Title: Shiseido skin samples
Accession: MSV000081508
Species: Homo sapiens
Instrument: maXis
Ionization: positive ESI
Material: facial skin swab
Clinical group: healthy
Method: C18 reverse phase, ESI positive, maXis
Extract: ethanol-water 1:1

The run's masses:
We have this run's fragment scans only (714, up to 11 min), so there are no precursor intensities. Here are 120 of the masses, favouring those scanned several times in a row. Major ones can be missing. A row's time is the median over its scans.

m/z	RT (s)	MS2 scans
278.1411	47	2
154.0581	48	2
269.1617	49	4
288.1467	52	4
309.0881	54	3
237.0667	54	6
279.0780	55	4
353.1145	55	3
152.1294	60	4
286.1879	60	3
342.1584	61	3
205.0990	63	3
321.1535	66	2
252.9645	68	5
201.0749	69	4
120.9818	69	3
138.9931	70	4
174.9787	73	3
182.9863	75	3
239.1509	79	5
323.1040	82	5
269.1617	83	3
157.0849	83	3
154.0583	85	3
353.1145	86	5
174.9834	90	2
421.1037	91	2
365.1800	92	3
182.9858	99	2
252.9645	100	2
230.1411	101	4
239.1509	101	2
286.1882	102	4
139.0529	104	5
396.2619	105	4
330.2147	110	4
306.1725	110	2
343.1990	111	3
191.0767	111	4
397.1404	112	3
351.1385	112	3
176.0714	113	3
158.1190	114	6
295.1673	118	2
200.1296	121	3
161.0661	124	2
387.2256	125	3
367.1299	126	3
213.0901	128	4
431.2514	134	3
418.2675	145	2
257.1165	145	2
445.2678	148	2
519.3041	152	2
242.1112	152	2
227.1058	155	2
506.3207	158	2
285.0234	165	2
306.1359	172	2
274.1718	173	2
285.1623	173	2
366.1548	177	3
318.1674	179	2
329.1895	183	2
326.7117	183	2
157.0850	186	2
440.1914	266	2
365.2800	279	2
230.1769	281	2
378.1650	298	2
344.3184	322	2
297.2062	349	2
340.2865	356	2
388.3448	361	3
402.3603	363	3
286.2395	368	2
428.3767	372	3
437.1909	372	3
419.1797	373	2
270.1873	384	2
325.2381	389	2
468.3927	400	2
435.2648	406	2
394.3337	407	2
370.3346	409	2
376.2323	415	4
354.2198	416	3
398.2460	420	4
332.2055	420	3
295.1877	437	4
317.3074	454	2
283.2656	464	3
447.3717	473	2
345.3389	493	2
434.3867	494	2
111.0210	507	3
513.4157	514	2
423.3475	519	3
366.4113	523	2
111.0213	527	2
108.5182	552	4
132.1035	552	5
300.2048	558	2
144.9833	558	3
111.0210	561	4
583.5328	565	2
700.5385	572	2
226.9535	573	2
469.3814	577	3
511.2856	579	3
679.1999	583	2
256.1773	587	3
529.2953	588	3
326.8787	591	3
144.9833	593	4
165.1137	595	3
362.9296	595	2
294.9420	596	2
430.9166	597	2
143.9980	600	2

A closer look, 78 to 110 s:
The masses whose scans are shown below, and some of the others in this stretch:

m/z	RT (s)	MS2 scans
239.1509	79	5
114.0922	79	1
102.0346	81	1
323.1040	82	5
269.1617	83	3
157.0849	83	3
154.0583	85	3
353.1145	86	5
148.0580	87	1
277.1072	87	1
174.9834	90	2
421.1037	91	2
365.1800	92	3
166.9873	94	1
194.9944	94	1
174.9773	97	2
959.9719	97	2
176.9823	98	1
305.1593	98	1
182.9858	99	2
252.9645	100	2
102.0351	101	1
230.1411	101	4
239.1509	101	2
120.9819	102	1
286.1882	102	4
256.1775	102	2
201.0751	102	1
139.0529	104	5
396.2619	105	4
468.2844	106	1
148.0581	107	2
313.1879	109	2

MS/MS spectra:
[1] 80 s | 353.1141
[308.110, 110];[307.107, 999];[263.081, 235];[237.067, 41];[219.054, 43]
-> Best ion formula, uncertain: C19H17N2O5+. This scan alone may not settle the call. Estimated probability 0.74.
Peak formulas, by exact mass: 237.067: C14H9N2O2+ | 263.081: C16H11N2O2+ | 307.107: C18H15N2O3+

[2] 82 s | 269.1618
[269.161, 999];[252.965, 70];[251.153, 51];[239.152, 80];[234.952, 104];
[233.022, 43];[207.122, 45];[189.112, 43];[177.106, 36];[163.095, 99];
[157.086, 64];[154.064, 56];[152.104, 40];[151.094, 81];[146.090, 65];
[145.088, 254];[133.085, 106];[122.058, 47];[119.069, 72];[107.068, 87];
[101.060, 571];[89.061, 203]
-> Ion C11H25O7+, likely [M+H]+ of C11H24O7; structure open. This scan alone may not settle the call. Estimated probability 0.78.
Ranked candidates for C11H24O7 [M+H]+: OCCOCCOCCOCOCCOCCO: 0.08 | 1,3-bis[2-(2-hydroxyethoxy)ethoxy]propan-2-ol, OCCOCCOCC(O)COCCOCCO: 0.06 | OCCOCCOCCOCC(CO)(CO)CO: 0.04 | OCCOCCOCCOCCOCC(O)CO: 0.03 | not listed: 0.79
Peak formulas, by exact mass: 89.061: C4H9O2+ | 101.060: C5H9O2+ | 119.069: C5H11O3+ | 133.085: C6H13O3+ | 145.088: C7H13O3+ | 157.086: C8H13O3+ | 163.095: C7H15O4+ | 189.112: C9H17O4+ | 207.122: C9H19O5+ | 239.152: C10H23O6+ | 269.161: precursor

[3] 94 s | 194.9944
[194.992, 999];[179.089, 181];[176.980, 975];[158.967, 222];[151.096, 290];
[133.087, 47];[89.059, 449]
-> Reads as inorganic or metal-containing ion. This scan alone may not settle the call. Estimated probability 0.78.

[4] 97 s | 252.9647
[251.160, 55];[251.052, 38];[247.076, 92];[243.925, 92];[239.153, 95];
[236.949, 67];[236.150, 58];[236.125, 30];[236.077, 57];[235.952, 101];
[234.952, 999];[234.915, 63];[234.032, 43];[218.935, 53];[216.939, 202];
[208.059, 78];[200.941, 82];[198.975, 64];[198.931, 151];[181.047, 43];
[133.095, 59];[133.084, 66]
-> Reads as inorganic or metal-containing ion. Estimated probability 0.80.

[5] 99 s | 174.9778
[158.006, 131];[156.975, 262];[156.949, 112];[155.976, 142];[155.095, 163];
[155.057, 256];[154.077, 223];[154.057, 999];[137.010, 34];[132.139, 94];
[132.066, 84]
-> Reads as inorganic or metal-containing ion. This scan alone may not settle the call. Estimated probability 0.68.

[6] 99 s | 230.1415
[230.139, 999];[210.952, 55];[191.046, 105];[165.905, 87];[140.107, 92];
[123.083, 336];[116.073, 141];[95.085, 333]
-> Best ion formula, uncertain: C11H20NO4+. This scan alone may not settle the call.

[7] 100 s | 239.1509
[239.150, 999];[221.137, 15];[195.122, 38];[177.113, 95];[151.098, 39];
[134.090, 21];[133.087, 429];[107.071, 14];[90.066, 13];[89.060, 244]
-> Best structure, with high confidence: pentaethylene glycol, OCCOCCOCCOCCOCCO (C10H22O6, [M+H]+). Estimated probability 0.93. Class: Organooxygen compounds.
Ranked candidates for C10H22O6 [M+H]+: pentaethylene glycol, OCCOCCOCCOCCOCCO: 0.93 | not listed: 0.07
Peak formulas, by exact mass: 89.060: C4H9O2+ from *CCOCCO | 133.087: C6H13O3+ from *CCOCCOCCO | 151.098: C6H15O4+ from *OCCOCCOCCO | 177.113: C8H17O4+ from *CCOCCOCCOCCO | 195.122: C8H19O5+ | 239.150: precursor

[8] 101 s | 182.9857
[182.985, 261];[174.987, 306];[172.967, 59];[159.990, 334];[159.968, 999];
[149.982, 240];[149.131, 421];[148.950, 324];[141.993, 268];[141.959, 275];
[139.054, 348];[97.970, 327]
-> Reads as inorganic or metal-containing ion. This scan alone may not settle the call. Estimated probability 0.78.

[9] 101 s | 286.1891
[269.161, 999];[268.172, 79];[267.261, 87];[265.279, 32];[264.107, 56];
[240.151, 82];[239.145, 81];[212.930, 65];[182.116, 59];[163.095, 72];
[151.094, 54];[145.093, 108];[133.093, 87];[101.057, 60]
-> Best ion formula, uncertain: C11H28NO7+. This scan alone may not settle the call. Estimated probability 0.64.
Ranked candidates for C11H24O7 [M+NH4]+: 1,3-bis[2-(2-hydroxyethoxy)ethoxy]propan-2-ol, OCCOCCOCC(O)COCCOCCO: 0.14 | OCCOCC(CO)(COCCO)COCCO: 0.05 | COCC(O)COCC(O)COCC(O)COC: 0.03 | not listed: 0.78
Peak formulas, by exact mass: 182.116: C10H16NO2+ | 269.161: C11H25O7+

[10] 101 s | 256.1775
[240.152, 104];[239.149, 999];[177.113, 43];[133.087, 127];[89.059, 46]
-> Appears at about the same time as scan 7, and the two masses fit one molecule, C10H22O6, as [M+H]+ there and [M+NH4]+ here. Best structure, with high confidence: pentaethylene glycol, OCCOCCOCCOCCOCCO (C10H22O6, [M+NH4]+). Estimated probability 0.91. Class: Organooxygen compounds.
Ranked candidates for C10H22O6 [M+NH4]+: pentaethylene glycol, OCCOCCOCCOCCOCCO: 0.91 | not listed: 0.09
Peak formulas, by exact mass: 89.059: C4H9O2+ from *CCOCCO | 133.087: C6H13O3+ from *CCOCCOCCO | 177.113: C8H17O4+ from *CCOCCOCCOCCO | 239.149: C10H23O6+

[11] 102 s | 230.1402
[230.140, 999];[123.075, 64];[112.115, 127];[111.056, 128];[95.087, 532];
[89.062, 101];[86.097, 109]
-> Ion C11H20NO4+, likely [M+H]+ of C11H19NO4; structure open. This scan alone may not settle the call. Estimated probability 0.75.
Peak formulas, by exact mass: 86.097: C5H12N+ | 95.087: C7H11+ | 230.140: precursor

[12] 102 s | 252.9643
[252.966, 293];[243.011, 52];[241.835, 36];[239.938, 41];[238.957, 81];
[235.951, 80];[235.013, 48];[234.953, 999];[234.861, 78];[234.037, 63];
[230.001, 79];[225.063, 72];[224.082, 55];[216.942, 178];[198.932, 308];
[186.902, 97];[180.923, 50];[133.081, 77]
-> Reads as inorganic or metal-containing ion. Estimated probability 0.80.

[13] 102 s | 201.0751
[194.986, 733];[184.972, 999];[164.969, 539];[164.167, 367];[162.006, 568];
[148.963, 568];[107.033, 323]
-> Reads as inorganic or metal-containing ion. This scan alone may not settle the call. Estimated probability 0.76.

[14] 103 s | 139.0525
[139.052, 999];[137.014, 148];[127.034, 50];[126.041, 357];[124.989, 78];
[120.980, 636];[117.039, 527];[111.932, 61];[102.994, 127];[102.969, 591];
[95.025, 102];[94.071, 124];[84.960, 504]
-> Reads as inorganic or metal-containing ion. Estimated probability 0.80.

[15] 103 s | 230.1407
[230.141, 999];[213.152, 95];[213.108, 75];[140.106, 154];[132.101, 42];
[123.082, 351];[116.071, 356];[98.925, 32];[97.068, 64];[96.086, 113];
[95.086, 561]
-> Ion C11H20NO4+, likely [M+H]+ of C11H19NO4; structure open. Estimated probability 0.79.
Peak formulas, by exact mass: 95.086: C7H11+ | 116.071: C5H10NO2+ | 123.082: C8H11O+ | 132.101: C6H14NO2+ | 140.106: C8H14NO+ | 230.141: precursor

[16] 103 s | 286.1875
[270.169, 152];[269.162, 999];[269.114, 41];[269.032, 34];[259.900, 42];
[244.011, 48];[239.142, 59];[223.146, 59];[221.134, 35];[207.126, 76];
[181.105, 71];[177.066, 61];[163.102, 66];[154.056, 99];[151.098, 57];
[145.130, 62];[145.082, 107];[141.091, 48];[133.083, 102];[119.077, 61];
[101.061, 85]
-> Ion C11H28NO7+, likely [M+NH4]+ of C11H24O7; structure open. This scan alone may not settle the call. Estimated probability 0.86.
Ranked candidates for C11H24O7 [M+NH4]+: 1,3-bis[2-(2-hydroxyethoxy)ethoxy]propan-2-ol, OCCOCCOCC(O)COCCOCCO: 0.22 | OCCOCC(CO)(COCCO)COCCO: 0.08 | COCC(O)COCC(O)COCC(O)COC: 0.04 | COCC(CO)(CO)COCC(CO)(CO)CO: 0.03 | OCCOCCOCCOCC(CO)(CO)CO: 0.03 | not listed: 0.60
Peak formulas, by exact mass: 101.061: C5H9O2+ | 141.091: C8H13O2+ | 151.098: C6H15O4+ | 269.162: C11H25O7+

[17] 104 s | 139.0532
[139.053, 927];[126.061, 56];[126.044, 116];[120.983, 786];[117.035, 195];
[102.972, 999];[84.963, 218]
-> Reads as inorganic or metal-containing ion. Estimated probability 0.80.

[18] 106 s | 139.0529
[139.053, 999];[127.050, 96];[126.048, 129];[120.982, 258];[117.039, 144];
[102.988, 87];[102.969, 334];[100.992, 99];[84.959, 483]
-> Reads as inorganic or metal-containing ion. Estimated probability 0.80.

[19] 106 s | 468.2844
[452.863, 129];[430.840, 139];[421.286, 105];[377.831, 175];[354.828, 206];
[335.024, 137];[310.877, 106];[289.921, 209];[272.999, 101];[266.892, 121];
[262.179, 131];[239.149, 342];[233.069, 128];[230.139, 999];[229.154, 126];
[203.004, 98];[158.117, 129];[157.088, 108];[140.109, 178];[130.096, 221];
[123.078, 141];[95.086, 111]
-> Fragments with one fitting formula: 130.096 C5H12N3O+, 95.086 C7H11+.

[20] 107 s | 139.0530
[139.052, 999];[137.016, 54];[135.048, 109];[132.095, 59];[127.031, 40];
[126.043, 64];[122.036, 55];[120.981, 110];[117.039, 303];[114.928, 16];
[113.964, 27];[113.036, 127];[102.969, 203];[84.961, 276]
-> Reads as inorganic or metal-containing ion. This scan alone may not settle the call. Estimated probability 0.78.

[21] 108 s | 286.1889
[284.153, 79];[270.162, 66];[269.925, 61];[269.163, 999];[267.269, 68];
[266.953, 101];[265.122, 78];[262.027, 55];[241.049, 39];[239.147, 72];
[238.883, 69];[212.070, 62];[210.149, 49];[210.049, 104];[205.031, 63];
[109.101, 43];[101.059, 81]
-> Ion C11H28NO7+, likely [M+NH4]+ of C11H24O7; structure open. This scan alone may not settle the call. Estimated probability 0.78.
Ranked candidates for C11H24O7 [M+NH4]+: 1,3-bis[2-(2-hydroxyethoxy)ethoxy]propan-2-ol, OCCOCCOCC(O)COCCOCCO: 0.19 | OCCOCC(CO)(COCCO)COCCO: 0.07 | COCC(O)COCC(O)COCC(O)COC: 0.03 | COCC(CO)(CO)COCC(CO)(CO)CO: 0.03 | OCCOCCOCCOCC(CO)(CO)CO: 0.03 | not listed: 0.65
Peak formulas, by exact mass: 101.059: C5H9O2+ | 109.101: C8H13+ | 239.147: C10H23O6+ | 269.163: C11H25O7+

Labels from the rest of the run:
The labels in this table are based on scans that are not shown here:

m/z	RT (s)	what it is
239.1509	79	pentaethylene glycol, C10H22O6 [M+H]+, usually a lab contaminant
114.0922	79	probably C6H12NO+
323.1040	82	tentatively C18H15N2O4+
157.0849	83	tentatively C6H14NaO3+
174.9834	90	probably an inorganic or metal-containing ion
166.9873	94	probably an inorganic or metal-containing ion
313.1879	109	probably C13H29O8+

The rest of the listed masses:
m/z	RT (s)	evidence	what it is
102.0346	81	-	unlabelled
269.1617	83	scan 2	probably C11H24O7 [M+H]+
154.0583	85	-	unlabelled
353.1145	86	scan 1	tentatively C19H17N2O5+
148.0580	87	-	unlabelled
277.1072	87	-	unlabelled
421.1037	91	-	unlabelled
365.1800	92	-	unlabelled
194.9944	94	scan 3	probably an inorganic or metal-containing ion
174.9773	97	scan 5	probably an inorganic or metal-containing ion
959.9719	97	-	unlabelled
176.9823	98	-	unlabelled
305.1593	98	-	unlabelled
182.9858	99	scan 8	probably an inorganic or metal-containing ion
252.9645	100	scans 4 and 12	probably an inorganic or metal-containing ion
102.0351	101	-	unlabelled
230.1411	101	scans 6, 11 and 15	probably C11H19NO4 [M+H]+
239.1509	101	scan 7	pentaethylene glycol, C10H22O6 [M+H]+, usually a lab contaminant
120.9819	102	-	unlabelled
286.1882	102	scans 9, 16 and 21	probably C11H24O7 [M+NH4]+
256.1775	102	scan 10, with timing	probably [M+NH4]+ of the molecule that gives 239.1509 (pentaethylene glycol), usually a lab contaminant
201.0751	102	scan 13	probably an inorganic or metal-containing ion
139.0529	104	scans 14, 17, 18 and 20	probably an inorganic or metal-containing ion, in a PEG-type series, so probably a contaminant
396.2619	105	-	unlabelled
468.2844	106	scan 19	unlabelled
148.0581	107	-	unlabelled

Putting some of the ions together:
- At 101 s, 2 masses probably come from one molecule, pentaethylene glycol (C10H22O6), usually a lab contaminant: 239.1509 [M+H]+ and 256.1775 [M+NH4]+.